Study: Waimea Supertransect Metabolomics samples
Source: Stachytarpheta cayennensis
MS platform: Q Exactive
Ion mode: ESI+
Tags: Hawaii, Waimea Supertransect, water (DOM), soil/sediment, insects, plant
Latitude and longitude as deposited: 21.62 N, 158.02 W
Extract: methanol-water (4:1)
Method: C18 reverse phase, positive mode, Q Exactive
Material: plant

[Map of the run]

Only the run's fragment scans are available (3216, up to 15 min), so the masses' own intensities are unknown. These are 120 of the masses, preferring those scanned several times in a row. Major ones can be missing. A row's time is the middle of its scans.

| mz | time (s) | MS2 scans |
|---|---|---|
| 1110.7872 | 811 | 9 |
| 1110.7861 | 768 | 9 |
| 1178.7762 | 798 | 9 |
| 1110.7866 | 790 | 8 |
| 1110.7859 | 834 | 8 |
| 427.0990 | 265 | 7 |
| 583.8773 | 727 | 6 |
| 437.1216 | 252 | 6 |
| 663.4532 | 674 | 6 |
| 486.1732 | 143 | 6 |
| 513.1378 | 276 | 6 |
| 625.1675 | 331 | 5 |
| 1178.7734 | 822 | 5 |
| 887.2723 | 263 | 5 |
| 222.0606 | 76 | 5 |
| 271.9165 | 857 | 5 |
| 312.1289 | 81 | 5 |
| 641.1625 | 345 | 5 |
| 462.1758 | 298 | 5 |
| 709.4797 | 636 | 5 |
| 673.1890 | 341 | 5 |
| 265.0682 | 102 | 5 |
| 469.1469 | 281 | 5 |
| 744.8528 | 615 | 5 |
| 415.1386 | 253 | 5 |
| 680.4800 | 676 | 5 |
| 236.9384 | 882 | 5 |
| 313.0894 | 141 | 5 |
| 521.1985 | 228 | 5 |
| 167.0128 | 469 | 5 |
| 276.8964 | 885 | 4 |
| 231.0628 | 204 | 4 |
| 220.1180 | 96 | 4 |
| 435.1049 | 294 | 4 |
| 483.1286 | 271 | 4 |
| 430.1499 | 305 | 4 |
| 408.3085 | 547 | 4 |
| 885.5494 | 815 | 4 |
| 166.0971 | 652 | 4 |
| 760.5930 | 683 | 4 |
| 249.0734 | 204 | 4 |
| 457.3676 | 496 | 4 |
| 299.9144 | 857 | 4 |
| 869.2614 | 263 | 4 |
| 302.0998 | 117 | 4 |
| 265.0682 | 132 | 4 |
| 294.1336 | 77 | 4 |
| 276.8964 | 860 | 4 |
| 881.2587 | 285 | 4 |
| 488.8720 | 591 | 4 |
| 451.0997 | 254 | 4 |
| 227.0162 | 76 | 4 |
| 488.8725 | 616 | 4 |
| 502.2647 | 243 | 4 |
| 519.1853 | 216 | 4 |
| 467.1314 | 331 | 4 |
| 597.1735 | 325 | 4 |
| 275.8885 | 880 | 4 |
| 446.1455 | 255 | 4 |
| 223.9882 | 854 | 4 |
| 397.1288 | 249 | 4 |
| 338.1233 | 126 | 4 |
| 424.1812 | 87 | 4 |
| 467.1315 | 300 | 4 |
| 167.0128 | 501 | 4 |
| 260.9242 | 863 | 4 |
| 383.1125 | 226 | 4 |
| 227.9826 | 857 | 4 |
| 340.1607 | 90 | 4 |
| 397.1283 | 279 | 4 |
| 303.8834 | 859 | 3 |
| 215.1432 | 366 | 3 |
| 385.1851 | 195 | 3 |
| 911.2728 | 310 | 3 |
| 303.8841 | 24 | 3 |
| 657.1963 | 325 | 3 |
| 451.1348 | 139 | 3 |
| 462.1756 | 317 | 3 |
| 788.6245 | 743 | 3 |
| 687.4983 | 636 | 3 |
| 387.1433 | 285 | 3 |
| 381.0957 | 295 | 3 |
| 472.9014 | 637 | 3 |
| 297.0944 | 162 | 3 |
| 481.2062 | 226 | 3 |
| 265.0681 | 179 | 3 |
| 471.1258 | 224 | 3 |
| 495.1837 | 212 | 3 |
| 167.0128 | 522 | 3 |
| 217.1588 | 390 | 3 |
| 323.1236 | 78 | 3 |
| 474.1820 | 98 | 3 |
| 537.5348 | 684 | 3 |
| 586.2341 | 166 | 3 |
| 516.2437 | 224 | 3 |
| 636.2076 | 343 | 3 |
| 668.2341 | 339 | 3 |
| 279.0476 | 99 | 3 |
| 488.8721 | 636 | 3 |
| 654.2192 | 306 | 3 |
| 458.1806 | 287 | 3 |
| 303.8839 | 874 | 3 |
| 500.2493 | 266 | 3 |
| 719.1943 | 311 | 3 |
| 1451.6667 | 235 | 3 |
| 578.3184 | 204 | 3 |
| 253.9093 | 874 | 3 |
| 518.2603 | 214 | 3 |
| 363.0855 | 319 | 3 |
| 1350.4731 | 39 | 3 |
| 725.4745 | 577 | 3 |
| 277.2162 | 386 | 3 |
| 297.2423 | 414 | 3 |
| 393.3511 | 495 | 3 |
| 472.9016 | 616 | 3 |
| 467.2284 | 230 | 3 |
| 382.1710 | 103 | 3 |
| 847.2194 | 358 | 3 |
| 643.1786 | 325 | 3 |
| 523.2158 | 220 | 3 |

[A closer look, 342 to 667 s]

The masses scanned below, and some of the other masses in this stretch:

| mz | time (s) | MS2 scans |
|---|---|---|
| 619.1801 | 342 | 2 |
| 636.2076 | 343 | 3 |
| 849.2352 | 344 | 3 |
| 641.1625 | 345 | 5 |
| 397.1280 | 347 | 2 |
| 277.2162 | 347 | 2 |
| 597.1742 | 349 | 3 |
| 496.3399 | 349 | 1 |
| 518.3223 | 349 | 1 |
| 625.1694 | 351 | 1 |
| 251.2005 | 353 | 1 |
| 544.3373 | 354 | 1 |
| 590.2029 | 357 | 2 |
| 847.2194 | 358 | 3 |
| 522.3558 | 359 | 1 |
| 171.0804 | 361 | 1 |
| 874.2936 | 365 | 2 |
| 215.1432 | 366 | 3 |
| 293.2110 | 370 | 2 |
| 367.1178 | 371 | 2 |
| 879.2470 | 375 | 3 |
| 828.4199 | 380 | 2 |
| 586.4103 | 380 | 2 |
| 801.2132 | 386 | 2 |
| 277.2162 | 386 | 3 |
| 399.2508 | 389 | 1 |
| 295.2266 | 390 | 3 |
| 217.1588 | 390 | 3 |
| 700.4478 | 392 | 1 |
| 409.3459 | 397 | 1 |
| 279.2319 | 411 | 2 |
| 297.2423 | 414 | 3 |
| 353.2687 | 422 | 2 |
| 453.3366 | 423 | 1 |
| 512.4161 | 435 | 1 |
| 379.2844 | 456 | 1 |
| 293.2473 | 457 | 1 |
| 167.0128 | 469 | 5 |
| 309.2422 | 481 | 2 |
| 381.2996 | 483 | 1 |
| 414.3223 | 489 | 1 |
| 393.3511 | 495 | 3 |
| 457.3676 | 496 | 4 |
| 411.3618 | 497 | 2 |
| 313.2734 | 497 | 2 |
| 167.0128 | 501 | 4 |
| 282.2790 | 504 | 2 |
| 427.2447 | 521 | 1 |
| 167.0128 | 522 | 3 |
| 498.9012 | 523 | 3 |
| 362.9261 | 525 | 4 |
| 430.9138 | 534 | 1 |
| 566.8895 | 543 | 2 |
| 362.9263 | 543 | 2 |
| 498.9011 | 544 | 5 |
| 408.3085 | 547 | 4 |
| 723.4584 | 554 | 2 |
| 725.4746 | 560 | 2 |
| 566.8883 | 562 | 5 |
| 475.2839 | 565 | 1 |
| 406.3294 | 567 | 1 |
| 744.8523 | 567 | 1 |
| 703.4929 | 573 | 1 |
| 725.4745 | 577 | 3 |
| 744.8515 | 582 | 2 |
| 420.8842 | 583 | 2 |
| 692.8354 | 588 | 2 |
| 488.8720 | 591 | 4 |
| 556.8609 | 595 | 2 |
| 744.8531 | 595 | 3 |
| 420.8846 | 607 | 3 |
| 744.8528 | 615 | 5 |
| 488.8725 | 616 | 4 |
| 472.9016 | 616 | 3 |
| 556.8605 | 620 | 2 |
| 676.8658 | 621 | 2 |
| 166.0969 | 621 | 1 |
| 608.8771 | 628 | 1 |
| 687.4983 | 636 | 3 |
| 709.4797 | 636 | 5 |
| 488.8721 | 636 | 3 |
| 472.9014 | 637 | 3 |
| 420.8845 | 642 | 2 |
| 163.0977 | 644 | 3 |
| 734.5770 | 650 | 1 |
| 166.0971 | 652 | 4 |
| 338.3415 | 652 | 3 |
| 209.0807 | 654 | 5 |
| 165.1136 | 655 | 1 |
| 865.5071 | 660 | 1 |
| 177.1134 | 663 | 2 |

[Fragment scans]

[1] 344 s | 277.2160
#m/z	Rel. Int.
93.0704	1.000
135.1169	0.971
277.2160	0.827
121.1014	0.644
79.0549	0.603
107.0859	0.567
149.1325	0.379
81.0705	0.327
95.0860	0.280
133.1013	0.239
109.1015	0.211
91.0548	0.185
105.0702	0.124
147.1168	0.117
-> Ion formula C18H29O2+; adduct and structure open.
Fragment ions:
- 79.0549 C6H7+
- 81.0705 C6H9+
- 91.0548 C7H7+
- 93.0704 C7H9+
- 95.0860 C7H11+
- 105.0702 C8H9+
- 107.0859 C8H11+
- 109.1015 C8H13+
- 121.1014 C9H13+
- 133.1013 C10H13+
- 135.1169 C10H15+
- 147.1168 C11H15+
- 149.1325 C11H17+
- 277.2160 C18H29O2+ (precursor)

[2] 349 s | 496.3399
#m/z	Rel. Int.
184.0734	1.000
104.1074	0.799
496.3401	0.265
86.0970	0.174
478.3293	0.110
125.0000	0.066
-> [M+H]+ of LPC 16:0, C24H50NO7P (rule-based lipid annotation). Branching and the place of the chain on the backbone are not determined.
Fragment ions:
- 86.0970 C5H12N+
- 104.1074 C5H14NO+
- 125.0000 C2H6O4P+
- 184.0734 C5H15NO4P+
- 478.3293 C24H49NO6P+ (loss of H2O)
- 496.3401 C24H51NO7P+ (precursor)

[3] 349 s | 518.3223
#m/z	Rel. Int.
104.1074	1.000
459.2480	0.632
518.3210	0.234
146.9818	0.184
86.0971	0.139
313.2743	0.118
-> Appears at about the same time as scan 2, and together they fit one molecule, C24H50NO7P, as [M+H]+ there and [M+Na]+ here. LPC 16:0, C24H50NO7P, [M+Na]+ (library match). The spectrum gives chain length, not branching or attachment site. (lysophosphatidylcholine).
Fragment ions:
- 86.0971 C5H12N+
- 104.1074 C5H14NO+
- 146.9818 C2H5NaO4P+
- 313.2743 C19H37O3+
- 459.2480 C21H41NaO7P+ (loss of C3H9N)
- 518.3210 C24H50NNaO7P+ (precursor)

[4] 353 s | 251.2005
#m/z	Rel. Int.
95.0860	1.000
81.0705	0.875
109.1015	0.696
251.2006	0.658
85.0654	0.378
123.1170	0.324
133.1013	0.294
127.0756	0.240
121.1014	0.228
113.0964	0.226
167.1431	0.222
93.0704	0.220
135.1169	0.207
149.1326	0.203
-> Ion formula C16H27O2+; adduct and structure open.
Fragment ions:
- 81.0705 C6H9+
- 85.0654 C5H9O+
- 93.0704 C7H9+
- 95.0860 C7H11+
- 109.1015 C8H13+
- 113.0964 C7H13O+
- 121.1014 C9H13+
- 123.1170 C9H15+
- 127.0756 C7H11O2+
- 133.1013 C10H13+
- 135.1169 C10H15+
- 149.1326 C11H17+
- 167.1431 C11H19O+ (loss of C5H8O)
- 251.2006 C16H27O2+ (precursor)

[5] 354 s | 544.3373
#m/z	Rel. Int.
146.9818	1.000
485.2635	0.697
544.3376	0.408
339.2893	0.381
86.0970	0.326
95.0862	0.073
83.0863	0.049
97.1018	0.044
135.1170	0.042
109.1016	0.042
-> Ion C26H52NNaO7P+, likely [M+Na]+ of C26H52NO7P; structure open. Likely class: Glycerophospholipids.
Fragment ions:
- 83.0863 C6H11+
- 86.0970 C5H12N+
- 95.0862 C7H11+
- 97.1018 C7H13+
- 109.1016 C8H13+
- 135.1170 C10H15+
- 146.9818 C2H5NaO4P+
- 339.2893 C21H39O3+
- 485.2635 C23H43NaO7P+ (loss of C3H9N)
- 544.3376 C26H52NNaO7P+ (precursor)

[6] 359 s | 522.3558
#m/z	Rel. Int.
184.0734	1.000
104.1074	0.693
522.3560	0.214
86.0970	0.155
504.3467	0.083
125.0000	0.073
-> Lipid: LPC 18:1 (C26H52NO7P, [M+H]+).
Fragment ions:
- 86.0970 C5H12N+
- 104.1074 C5H14NO+
- 125.0000 C2H6O4P+
- 184.0734 C5H15NO4P+
- 504.3467 C26H51NO6P+ (loss of H2O)
- 522.3560 C26H53NO7P+ (precursor)

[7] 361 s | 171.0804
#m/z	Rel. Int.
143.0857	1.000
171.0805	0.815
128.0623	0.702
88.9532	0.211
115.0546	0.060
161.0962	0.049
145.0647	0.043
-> Ion formula C12H11O+; adduct and structure open.
Fragment ions:
- 115.0546 C9H7+ (loss of C3H4O)
- 128.0623 C10H8+•
- 143.0857 C11H11+ (loss of CO)
- 145.0647 C10H9O+ (loss of C2H2)
- 171.0805 C12H11O+ (precursor)

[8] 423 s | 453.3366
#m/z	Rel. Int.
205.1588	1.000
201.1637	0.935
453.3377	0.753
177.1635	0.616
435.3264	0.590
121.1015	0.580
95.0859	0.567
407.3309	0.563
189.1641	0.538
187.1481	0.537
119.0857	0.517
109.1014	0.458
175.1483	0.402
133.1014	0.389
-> [M+H-H2O]+ of C30H46O4; a weak lead is C=C(C)C1CCC2(C(=O)O)CCC3(C)C(CCC4C5(C)CCC(=O)C(C)(C)C5C(O)CC43C)C12 or something close to it. Likely class: Prenol lipids.
Fragment ions:
- 95.0859 C7H11+
- 109.1014 C8H13+
- 119.0857 C9H11+
- 121.1015 C9H13+
- 133.1014 C10H13+
- 175.1483 C13H19+
- 177.1635 C13H21+
- 187.1481 C14H19+
- 189.1641 C14H21+
- 201.1637 C15H21+
- 205.1588 C14H21O+
- 407.3309 C29H43O+ (loss of CH2O2)
- 435.3264 C30H43O2+ (loss of H2O)
- 453.3377 C30H45O3+ (precursor)
Structure candidates, most likely first:
- C=C(C)C1CCC2(C(=O)O)CCC3(C)C(CCC4C5(C)CCC(=O)C(C)(C)C5C(O)CC43C)C12 as [M+H-H2O]+, p=21%
- CC(C)C1C2CC3(CCC4(C)C(=CCC5C6(C)CCC(=O)C(C)(C)C6CCC54C)C13)C(=O)O2 as [M+H]+, p=4%
- not listed, p=75%

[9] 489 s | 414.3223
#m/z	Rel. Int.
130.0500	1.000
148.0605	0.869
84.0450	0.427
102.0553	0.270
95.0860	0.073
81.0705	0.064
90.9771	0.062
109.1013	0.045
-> Putatively Glu-C18:0 (C23H43NO5, [M+H]+): CCCCCCCCCCCCCCCCCC(=O)NC(CCC(=O)O)C(=O)O Chain isomers are possible.
Fragment ions:
- 81.0705 C6H9+
- 84.0450 C4H6NO+
- 95.0860 C7H11+
- 102.0553 C4H8NO2+
- 109.1013 C8H13+
- 130.0500 C5H8NO3+
- 148.0605 C5H10NO4+

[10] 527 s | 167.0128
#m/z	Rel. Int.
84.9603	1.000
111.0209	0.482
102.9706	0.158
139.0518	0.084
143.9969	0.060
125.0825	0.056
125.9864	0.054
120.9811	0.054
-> Likely calcium adduct ion: CaC5H7N2O2+.

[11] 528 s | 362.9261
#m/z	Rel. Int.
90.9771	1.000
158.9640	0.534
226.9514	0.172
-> Likely salt cluster ion.

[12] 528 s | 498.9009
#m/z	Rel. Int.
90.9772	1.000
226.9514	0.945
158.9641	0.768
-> Likely salt cluster ion.

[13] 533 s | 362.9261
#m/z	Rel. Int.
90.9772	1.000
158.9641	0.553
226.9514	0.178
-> Likely salt cluster ion.

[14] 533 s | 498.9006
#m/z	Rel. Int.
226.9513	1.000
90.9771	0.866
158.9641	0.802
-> Likely salt cluster ion.

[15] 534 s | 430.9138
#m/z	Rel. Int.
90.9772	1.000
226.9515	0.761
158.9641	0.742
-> Likely salt cluster ion.

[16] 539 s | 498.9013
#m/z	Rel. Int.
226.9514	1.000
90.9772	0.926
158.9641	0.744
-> Likely salt cluster ion.

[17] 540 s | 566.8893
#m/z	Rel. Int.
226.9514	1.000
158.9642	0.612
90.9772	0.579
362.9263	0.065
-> Likely salt cluster ion.

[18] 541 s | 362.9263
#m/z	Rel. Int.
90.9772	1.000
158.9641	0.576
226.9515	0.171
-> Likely salt cluster ion.

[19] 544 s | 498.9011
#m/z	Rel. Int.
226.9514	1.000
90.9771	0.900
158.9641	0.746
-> Likely salt cluster ion.

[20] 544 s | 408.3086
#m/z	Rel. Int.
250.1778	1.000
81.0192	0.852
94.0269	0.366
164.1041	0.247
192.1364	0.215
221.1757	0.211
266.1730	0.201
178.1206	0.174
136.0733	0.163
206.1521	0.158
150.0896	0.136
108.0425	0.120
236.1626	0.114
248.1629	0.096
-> Formula candidates: C22H43NNaO4+, score 0.09.

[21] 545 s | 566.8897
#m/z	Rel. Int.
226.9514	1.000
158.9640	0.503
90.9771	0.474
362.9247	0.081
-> Likely salt cluster ion.

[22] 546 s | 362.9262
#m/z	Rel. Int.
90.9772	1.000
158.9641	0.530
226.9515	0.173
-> Likely salt cluster ion.

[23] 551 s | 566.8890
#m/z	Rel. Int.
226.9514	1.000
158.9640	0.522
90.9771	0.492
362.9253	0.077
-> Likely salt cluster ion.

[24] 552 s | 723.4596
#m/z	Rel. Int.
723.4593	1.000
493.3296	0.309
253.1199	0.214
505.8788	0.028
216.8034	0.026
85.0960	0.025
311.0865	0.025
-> Formula candidates: C40H68O9P+, score 0.21.

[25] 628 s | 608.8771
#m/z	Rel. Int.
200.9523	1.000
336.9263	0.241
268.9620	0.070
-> Likely inorganic or metal-containing ion.

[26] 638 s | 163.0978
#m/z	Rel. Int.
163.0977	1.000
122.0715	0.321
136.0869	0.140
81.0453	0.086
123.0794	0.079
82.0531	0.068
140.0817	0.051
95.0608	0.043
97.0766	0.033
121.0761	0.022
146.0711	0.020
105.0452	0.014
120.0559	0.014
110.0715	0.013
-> Ion formula C8H11N4+; adduct and structure open.
Fragment ions:
- 81.0453 C4H5N2+ (loss of C4H6N2)
- 95.0608 C5H7N2+ (loss of C3H4N2)
- 97.0766 C5H9N2+ (loss of C3H2N2)
- 105.0452 C6H5N2+ (loss of C2H6N2)
- 110.0715 C5H8N3+ (loss of C3H3N)
- 120.0559 C6H6N3+ (loss of C2H5N)
- 121.0761 C7H9N2+ (loss of CH2N2)
- 122.0715 C6H8N3+ (loss of C2H3N)
- 123.0794 C6H9N3+•
- 136.0869 C7H10N3+ (loss of HCN)
- 146.0711 C8H8N3+ (loss of NH3)
- 163.0977 C8H11N4+ (precursor)

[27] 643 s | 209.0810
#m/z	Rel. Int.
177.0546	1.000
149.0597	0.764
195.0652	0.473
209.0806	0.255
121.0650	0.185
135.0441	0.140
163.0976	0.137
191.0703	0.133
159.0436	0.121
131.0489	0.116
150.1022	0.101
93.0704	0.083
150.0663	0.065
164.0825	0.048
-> Ion formula C11H13O4+; adduct and structure open.
Fragment ions:
- 93.0704 C7H9+
- 121.0650 C8H9O+ (loss of C3H4O3)
- 131.0489 C9H7O+ (loss of C2H6O3)
- 135.0441 C8H7O2+ (loss of C3H6O2)
- 149.0597 C9H9O2+ (loss of C2H4O2)
- 159.0436 C10H7O2+
- 177.0546 C10H9O3+ (loss of CH4O)
- 191.0703 C11H11O3+ (loss of H2O)
- 195.0652 C10H11O4+ (loss of CH2)
- 209.0806 C11H13O4+ (precursor)

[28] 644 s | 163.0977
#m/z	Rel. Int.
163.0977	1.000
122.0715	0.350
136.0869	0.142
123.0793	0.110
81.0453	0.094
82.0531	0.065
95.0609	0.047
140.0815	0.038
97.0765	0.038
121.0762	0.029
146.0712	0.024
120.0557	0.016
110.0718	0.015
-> Ion formula C8H11N4+; adduct and structure open.
Fragment ions:
- 81.0453 C4H5N2+ (loss of C4H6N2)
- 95.0609 C5H7N2+ (loss of C3H4N2)
- 97.0765 C5H9N2+ (loss of C3H2N2)
- 110.0718 C5H8N3+ (loss of C3H3N)
- 120.0557 C6H6N3+ (loss of C2H5N)
- 121.0762 C7H9N2+ (loss of CH2N2)
- 122.0715 C6H8N3+ (loss of C2H3N)
- 123.0793 C6H9N3+•
- 136.0869 C7H10N3+ (loss of HCN)
- 146.0712 C8H8N3+ (loss of NH3)
- 163.0977 C8H11N4+ (precursor)

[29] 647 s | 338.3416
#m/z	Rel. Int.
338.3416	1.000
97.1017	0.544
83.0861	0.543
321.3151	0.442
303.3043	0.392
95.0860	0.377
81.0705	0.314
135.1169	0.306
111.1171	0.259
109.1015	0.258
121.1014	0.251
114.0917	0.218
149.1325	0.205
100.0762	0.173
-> [M+H]+ of FA 22:1 amide, C22H43NO; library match, given at the level the spectrum supports. The chain is known only by its carbons and double bonds.
Fragment ions:
- 81.0705 C6H9+
- 83.0861 C6H11+
- 95.0860 C7H11+
- 97.1017 C7H13+
- 100.0762 C5H10NO+
- 109.1015 C8H13+
- 111.1171 C8H15+
- 114.0917 C6H12NO+
- 121.1014 C9H13+
- 135.1169 C10H15+
- 149.1325 C11H17+
- 303.3043 C22H39+ (loss of H2O + NH3)
- 321.3151 C22H41O+ (loss of NH3)
- 338.3416 C22H44NO+ (precursor)

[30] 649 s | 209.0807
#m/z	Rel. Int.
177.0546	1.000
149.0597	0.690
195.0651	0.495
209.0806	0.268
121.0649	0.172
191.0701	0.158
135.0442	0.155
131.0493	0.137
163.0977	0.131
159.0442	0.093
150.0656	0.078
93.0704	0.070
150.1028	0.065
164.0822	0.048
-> Ion formula C11H13O4+; adduct and structure open.
Fragment ions:
- 93.0704 C7H9+
- 121.0649 C8H9O+ (loss of C3H4O3)
- 131.0493 C9H7O+ (loss of C2H6O3)
- 135.0442 C8H7O2+ (loss of C3H6O2)
- 149.0597 C9H9O2+ (loss of C2H4O2)
- 159.0442 C10H7O2+
- 177.0546 C10H9O3+ (loss of CH4O)
- 191.0701 C11H11O3+ (loss of H2O)
- 195.0651 C10H11O4+ (loss of CH2)
- 209.0806 C11H13O4+ (precursor)

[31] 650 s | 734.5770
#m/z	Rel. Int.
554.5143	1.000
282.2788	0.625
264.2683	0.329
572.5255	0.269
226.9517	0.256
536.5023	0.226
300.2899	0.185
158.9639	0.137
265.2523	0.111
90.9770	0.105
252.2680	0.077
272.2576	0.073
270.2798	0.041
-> Ion C40H80NO10+, likely [M+H]+ of C40H79NO10; structure open. Likely class: Sphingolipids.
Fragment ions:
- 264.2683 C18H34N+
- 265.2523 C18H33O+
- 270.2798 C17H36NO+
- 282.2788 C18H36NO+
- 300.2899 C18H38NO2+
- 554.5143 C34H68NO4+
- 572.5255 C34H70NO5+

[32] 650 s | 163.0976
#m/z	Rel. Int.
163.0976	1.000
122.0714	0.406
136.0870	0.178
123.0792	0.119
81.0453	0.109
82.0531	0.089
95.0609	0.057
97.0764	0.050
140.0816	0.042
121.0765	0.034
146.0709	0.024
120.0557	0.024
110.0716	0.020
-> Ion formula C8H11N4+; adduct and structure open.
Fragment ions:
- 81.0453 C4H5N2+ (loss of C4H6N2)
- 95.0609 C5H7N2+ (loss of C3H4N2)
- 97.0764 C5H9N2+ (loss of C3H2N2)
- 110.0716 C5H8N3+ (loss of C3H3N)
- 120.0557 C6H6N3+ (loss of C2H5N)
- 121.0765 C7H9N2+ (loss of CH2N2)
- 122.0714 C6H8N3+ (loss of C2H3N)
- 123.0792 C6H9N3+•
- 136.0870 C7H10N3+ (loss of HCN)
- 146.0709 C8H8N3+ (loss of NH3)
- 163.0976 C8H11N4+ (precursor)

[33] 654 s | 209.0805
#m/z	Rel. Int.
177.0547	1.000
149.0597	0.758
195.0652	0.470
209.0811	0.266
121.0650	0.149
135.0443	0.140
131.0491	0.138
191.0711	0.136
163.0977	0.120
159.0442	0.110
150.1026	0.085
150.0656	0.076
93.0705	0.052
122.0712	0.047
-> Ion formula C11H13O4+; adduct and structure open.
Fragment ions:
- 93.0705 C7H9+
- 121.0650 C8H9O+ (loss of C3H4O3)
- 131.0491 C9H7O+ (loss of C2H6O3)
- 135.0443 C8H7O2+ (loss of C3H6O2)
- 149.0597 C9H9O2+ (loss of C2H4O2)
- 159.0442 C10H7O2+
- 177.0547 C10H9O3+ (loss of CH4O)
- 191.0711 C11H11O3+ (loss of H2O)
- 195.0652 C10H11O4+ (loss of CH2)
- 209.0811 C11H13O4+ (precursor)

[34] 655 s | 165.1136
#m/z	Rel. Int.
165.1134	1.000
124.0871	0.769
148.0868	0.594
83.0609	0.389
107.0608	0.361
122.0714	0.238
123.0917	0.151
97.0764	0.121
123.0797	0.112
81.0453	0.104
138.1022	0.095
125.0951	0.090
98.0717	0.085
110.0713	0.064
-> Ion formula C8H13N4+; adduct and structure open.
Fragment ions:
- 81.0453 C4H5N2+ (loss of C4H8N2)
- 83.0609 C4H7N2+ (loss of C4H6N2)
- 97.0764 C5H9N2+ (loss of C3H4N2)
- 98.0717 C4H8N3+ (loss of C4H5N)
- 107.0608 C6H7N2+ (loss of C2H6N2)
- 110.0713 C5H8N3+ (loss of C3H5N)
- 122.0714 C6H8N3+ (loss of C2H5N)
- 123.0797 C6H9N3+•
- 123.0917 C7H11N2+ (loss of CH2N2)
- 124.0871 C6H10N3+ (loss of C2H3N)
- 138.1022 C7H12N3+ (loss of HCN)
- 148.0868 C8H10N3+ (loss of NH3)
- 165.1134 C8H13N4+ (precursor)

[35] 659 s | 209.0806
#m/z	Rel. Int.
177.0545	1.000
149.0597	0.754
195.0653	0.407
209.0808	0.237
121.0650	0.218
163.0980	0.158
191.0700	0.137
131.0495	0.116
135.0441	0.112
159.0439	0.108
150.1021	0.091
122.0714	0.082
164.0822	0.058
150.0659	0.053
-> Ion formula C11H13O4+; adduct and structure open.
Fragment ions:
- 121.0650 C8H9O+ (loss of C3H4O3)
- 131.0495 C9H7O+ (loss of C2H6O3)
- 135.0441 C8H7O2+ (loss of C3H6O2)
- 149.0597 C9H9O2+ (loss of C2H4O2)
- 159.0439 C10H7O2+
- 177.0545 C10H9O3+ (loss of CH4O)
- 191.0700 C11H11O3+ (loss of H2O)
- 195.0653 C10H11O4+ (loss of CH2)
- 209.0808 C11H13O4+ (precursor)

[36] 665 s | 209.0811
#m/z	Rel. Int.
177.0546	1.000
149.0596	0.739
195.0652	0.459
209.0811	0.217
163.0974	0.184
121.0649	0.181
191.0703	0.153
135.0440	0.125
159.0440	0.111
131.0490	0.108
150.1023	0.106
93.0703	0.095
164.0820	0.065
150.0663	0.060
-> Ion formula C11H13O4+; adduct and structure open.
Fragment ions:
- 93.0703 C7H9+
- 121.0649 C8H9O+ (loss of C3H4O3)
- 131.0490 C9H7O+ (loss of C2H6O3)
- 135.0440 C8H7O2+ (loss of C3H6O2)
- 149.0596 C9H9O2+ (loss of C2H4O2)
- 159.0440 C10H7O2+
- 177.0546 C10H9O3+ (loss of CH4O)
- 191.0703 C11H11O3+ (loss of H2O)
- 195.0652 C10H11O4+ (loss of CH2)
- 209.0811 C11H13O4+ (precursor)

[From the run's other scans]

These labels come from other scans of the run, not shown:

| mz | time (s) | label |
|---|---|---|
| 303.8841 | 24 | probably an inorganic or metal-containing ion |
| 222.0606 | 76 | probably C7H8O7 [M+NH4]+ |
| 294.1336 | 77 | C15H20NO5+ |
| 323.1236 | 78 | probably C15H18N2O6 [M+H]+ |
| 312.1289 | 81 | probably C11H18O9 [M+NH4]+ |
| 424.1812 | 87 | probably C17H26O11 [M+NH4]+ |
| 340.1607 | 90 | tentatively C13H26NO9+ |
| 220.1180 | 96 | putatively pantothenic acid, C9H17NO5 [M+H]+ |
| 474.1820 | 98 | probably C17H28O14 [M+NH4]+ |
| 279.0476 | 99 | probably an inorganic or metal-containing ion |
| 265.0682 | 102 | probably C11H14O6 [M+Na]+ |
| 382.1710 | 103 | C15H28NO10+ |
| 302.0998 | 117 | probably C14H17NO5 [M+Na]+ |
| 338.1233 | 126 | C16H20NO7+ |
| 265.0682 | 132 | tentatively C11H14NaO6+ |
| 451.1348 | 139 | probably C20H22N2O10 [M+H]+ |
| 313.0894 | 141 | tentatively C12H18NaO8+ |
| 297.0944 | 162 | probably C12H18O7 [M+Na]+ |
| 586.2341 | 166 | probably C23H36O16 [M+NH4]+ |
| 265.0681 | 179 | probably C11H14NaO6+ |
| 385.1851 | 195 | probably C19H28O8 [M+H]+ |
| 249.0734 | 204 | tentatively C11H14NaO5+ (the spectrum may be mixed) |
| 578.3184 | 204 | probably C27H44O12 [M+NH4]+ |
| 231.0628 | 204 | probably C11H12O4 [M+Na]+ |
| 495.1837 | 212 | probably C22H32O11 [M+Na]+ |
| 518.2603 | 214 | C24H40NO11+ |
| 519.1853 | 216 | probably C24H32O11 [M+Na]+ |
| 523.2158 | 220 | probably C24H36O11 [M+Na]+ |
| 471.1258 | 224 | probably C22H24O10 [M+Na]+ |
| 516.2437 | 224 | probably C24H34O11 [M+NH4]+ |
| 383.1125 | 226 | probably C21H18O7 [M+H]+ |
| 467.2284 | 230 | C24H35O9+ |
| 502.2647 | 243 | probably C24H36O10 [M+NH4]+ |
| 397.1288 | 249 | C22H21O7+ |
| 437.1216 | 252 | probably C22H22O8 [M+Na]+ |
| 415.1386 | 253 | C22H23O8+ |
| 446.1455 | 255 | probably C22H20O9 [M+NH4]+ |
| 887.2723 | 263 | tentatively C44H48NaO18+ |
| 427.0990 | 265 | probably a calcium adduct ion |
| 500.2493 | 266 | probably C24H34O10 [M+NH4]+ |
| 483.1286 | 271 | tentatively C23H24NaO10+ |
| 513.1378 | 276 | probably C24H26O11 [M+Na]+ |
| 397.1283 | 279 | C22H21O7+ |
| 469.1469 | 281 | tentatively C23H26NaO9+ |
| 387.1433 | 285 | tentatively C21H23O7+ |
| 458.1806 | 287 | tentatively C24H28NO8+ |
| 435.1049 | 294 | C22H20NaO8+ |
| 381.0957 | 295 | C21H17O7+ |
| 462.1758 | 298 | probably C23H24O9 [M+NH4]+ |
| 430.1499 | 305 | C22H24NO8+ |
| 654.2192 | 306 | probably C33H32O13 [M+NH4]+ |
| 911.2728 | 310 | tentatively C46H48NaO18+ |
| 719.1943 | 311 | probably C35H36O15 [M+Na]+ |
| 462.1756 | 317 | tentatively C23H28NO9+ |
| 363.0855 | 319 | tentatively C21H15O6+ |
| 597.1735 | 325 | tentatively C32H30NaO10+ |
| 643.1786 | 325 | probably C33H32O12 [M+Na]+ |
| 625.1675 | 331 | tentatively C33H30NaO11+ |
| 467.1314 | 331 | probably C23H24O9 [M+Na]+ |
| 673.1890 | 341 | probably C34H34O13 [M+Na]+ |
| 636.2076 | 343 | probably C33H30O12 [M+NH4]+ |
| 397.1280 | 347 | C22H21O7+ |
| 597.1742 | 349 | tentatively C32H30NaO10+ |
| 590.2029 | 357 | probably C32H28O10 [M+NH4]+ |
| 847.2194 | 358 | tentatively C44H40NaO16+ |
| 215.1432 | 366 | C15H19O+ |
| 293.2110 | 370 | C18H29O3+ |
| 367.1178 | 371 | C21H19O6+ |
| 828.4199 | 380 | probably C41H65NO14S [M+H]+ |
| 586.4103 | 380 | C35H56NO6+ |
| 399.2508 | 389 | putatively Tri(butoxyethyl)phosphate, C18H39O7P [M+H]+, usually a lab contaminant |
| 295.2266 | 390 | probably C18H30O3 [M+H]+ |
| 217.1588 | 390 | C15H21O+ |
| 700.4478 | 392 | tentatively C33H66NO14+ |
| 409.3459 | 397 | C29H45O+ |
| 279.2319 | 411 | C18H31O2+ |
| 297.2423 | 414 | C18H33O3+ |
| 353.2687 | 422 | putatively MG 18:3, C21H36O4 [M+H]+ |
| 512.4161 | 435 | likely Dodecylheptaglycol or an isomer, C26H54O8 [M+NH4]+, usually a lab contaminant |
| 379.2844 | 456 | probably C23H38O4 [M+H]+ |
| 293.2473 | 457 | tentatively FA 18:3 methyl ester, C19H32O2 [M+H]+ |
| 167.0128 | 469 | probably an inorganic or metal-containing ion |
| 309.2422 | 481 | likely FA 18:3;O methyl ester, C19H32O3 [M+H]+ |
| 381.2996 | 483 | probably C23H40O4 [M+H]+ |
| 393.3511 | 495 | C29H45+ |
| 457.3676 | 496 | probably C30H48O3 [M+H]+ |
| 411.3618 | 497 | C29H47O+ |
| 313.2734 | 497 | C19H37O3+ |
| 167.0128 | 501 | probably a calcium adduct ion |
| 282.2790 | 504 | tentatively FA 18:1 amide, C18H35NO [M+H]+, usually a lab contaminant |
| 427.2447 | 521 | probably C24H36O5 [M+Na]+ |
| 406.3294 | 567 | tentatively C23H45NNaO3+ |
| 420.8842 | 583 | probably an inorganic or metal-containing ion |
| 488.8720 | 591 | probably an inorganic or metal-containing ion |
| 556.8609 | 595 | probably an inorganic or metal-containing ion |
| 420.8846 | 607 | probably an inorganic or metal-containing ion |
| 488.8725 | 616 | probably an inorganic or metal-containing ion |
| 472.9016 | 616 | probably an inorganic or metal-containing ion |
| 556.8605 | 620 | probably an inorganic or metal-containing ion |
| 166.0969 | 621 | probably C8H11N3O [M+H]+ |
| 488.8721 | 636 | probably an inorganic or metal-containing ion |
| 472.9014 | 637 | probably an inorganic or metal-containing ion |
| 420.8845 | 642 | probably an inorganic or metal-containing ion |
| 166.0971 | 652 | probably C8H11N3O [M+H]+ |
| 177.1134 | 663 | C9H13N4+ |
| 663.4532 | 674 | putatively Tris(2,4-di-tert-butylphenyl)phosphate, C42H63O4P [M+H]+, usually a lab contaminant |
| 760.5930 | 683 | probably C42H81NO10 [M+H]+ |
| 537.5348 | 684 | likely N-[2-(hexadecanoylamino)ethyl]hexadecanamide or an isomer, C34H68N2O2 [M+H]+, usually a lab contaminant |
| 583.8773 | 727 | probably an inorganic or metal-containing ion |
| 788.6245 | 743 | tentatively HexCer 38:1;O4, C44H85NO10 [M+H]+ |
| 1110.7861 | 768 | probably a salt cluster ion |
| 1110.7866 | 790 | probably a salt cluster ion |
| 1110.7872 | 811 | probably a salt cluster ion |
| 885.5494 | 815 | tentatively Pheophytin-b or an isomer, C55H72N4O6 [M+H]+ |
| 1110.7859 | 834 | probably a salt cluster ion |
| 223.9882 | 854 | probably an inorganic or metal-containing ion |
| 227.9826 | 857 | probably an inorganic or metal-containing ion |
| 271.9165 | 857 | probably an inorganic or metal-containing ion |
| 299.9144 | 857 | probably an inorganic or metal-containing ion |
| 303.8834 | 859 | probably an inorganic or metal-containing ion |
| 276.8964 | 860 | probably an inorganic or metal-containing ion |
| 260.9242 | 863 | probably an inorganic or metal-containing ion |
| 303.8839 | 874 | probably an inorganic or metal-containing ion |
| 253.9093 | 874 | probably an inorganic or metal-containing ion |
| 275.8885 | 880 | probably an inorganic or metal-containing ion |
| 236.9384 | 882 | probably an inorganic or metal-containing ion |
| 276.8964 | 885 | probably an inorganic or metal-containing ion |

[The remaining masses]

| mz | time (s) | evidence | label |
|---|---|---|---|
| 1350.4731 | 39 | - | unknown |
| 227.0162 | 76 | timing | probably [M+Na]+ of the molecule that gives 222.0606 (C7H8O7) |
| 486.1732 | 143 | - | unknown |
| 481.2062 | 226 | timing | probably [M+H-H2O]+ of the molecule that gives 516.2437 (C24H34O11) |
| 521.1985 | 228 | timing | probably [M+Na]+ of the molecule that gives 516.2437 (C24H34O11) |
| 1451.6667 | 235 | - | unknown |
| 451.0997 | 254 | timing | probably [M+Na]+ of the molecule that gives 446.1455 (C22H20O9) |
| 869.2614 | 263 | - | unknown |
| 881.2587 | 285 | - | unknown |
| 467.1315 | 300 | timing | probably [M+Na]+ of the molecule that gives 462.1758 (C23H24O9) |
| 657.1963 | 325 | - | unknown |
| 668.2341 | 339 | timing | probably [M+NH4]+ of the molecule that gives 673.1890 (C34H34O13) |
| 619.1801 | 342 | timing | probably [M+H]+ of the molecule that gives 636.2076 (C33H30O12) |
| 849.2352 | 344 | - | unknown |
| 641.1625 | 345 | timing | probably [M+Na]+ of the molecule that gives 636.2076 (C33H30O12) |
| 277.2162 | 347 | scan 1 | C18H29O2+ |
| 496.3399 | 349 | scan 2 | LPC 16:0, C24H50NO7P [M+H]+ |
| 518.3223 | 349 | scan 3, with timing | probably [M+Na]+ of the molecule that gives 496.3399 (LPC 16:0) |
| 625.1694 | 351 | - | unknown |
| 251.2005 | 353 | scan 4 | C16H27O2+ |
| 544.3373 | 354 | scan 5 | probably C26H52NO7P [M+Na]+ |
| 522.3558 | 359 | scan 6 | LPC 18:1, C26H52NO7P [M+H]+ |
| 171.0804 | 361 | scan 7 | C12H11O+ |
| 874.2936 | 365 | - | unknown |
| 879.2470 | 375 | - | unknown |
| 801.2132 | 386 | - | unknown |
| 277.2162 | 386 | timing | probably [M+H-H2O]+ of the molecule that gives 295.2266 (C18H30O3) |
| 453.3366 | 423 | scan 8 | tentatively C=C(C)C1CCC2(C(=O)O)CCC3(C)C(CCC4C5(C)CCC(=O)C(C)(C)C5C(O)CC43C)C12 or an isomer, C30H46O4 [M+H-H2O]+ |
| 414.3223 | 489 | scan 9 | putatively Glu-C18:0 or an isomer, C23H43NO5 [M+H]+ |
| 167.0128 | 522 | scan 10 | probably a calcium adduct ion |
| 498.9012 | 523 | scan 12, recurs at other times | probably a salt cluster ion (perhaps background, or a peak's tail) |
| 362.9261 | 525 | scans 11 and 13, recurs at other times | probably a salt cluster ion (perhaps background, or a peak's tail) |
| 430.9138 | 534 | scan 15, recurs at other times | probably a salt cluster ion (perhaps background, or a peak's tail) |
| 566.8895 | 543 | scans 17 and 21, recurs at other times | probably a salt cluster ion (perhaps background, or a peak's tail) |
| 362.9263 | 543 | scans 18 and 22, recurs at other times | probably a salt cluster ion (perhaps background, or a peak's tail) |
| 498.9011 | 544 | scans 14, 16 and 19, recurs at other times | probably a salt cluster ion (perhaps background, or a peak's tail) |
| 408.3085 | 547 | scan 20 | unknown |
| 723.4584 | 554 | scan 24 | unknown |
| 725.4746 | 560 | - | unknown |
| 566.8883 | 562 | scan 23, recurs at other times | probably a salt cluster ion (perhaps background, or a peak's tail) |
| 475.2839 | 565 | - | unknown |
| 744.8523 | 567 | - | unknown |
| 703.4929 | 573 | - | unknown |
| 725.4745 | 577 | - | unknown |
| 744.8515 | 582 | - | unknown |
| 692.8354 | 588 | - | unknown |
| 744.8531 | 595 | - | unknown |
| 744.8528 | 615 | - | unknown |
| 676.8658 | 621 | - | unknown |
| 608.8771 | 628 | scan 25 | probably an inorganic or metal-containing ion |
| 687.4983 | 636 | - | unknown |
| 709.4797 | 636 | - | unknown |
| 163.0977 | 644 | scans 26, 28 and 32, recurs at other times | C8H11N4+ (perhaps background, or a peak's tail) |
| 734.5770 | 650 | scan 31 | probably C40H79NO10 [M+H]+ |
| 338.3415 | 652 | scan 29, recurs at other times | putatively FA 22:1 amide, C22H43NO [M+H]+, usually a lab contaminant (perhaps background, or a peak's tail) |
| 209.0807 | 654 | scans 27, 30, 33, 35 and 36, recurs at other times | C11H13O4+ (perhaps background, or a peak's tail) |
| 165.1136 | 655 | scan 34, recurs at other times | C8H13N4+ (perhaps background, or a peak's tail) |
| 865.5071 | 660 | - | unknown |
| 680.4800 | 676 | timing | probably [M+NH4]+ of the molecule that gives 663.4532 (putatively Tris(2,4-di-tert-butylphenyl)phosphate), usually a lab contaminant |
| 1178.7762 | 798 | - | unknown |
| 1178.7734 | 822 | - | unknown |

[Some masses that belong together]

- At 76 s, 2 masses probably come from one molecule, C7H8O7: 222.0606 [M+NH4]+ and 227.0162 [M+Na]+.
- At 224 s, 3 masses probably come from one molecule, C24H34O11: 516.2437 [M+NH4]+, 521.1985 [M+Na]+ and 481.2062 [M+H-H2O]+.
- At 255 s, 2 masses probably come from one molecule, C22H20O9: 446.1455 [M+NH4]+ and 451.0997 [M+Na]+.
- At 298 s, 2 masses probably come from one molecule, C23H24O9: 462.1758 [M+NH4]+ and 467.1315 [M+Na]+.
- At 341 s, 2 masses probably come from one molecule, C34H34O13: 673.1890 [M+Na]+ and 668.2341 [M+NH4]+.
- At 343 s, 3 masses probably come from one molecule, C33H30O12: 636.2076 [M+NH4]+, 619.1801 [M+H]+ and 641.1625 [M+Na]+.
- At 349 s, 2 masses probably come from one molecule, LPC 16:0 (C24H50NO7P): 496.3399 [M+H]+ and 518.3223 [M+Na]+.
- At 390 s, 2 masses probably come from one molecule, C18H30O3: 295.2266 [M+H]+ and 277.2162 [M+H-H2O]+.
- At 674 s, 2 masses probably come from one molecule, putatively Tris(2,4-di-tert-butylphenyl)phosphate (C42H63O4P), usually a lab contaminant: 663.4532 [M+H]+ and 680.4800 [M+NH4]+.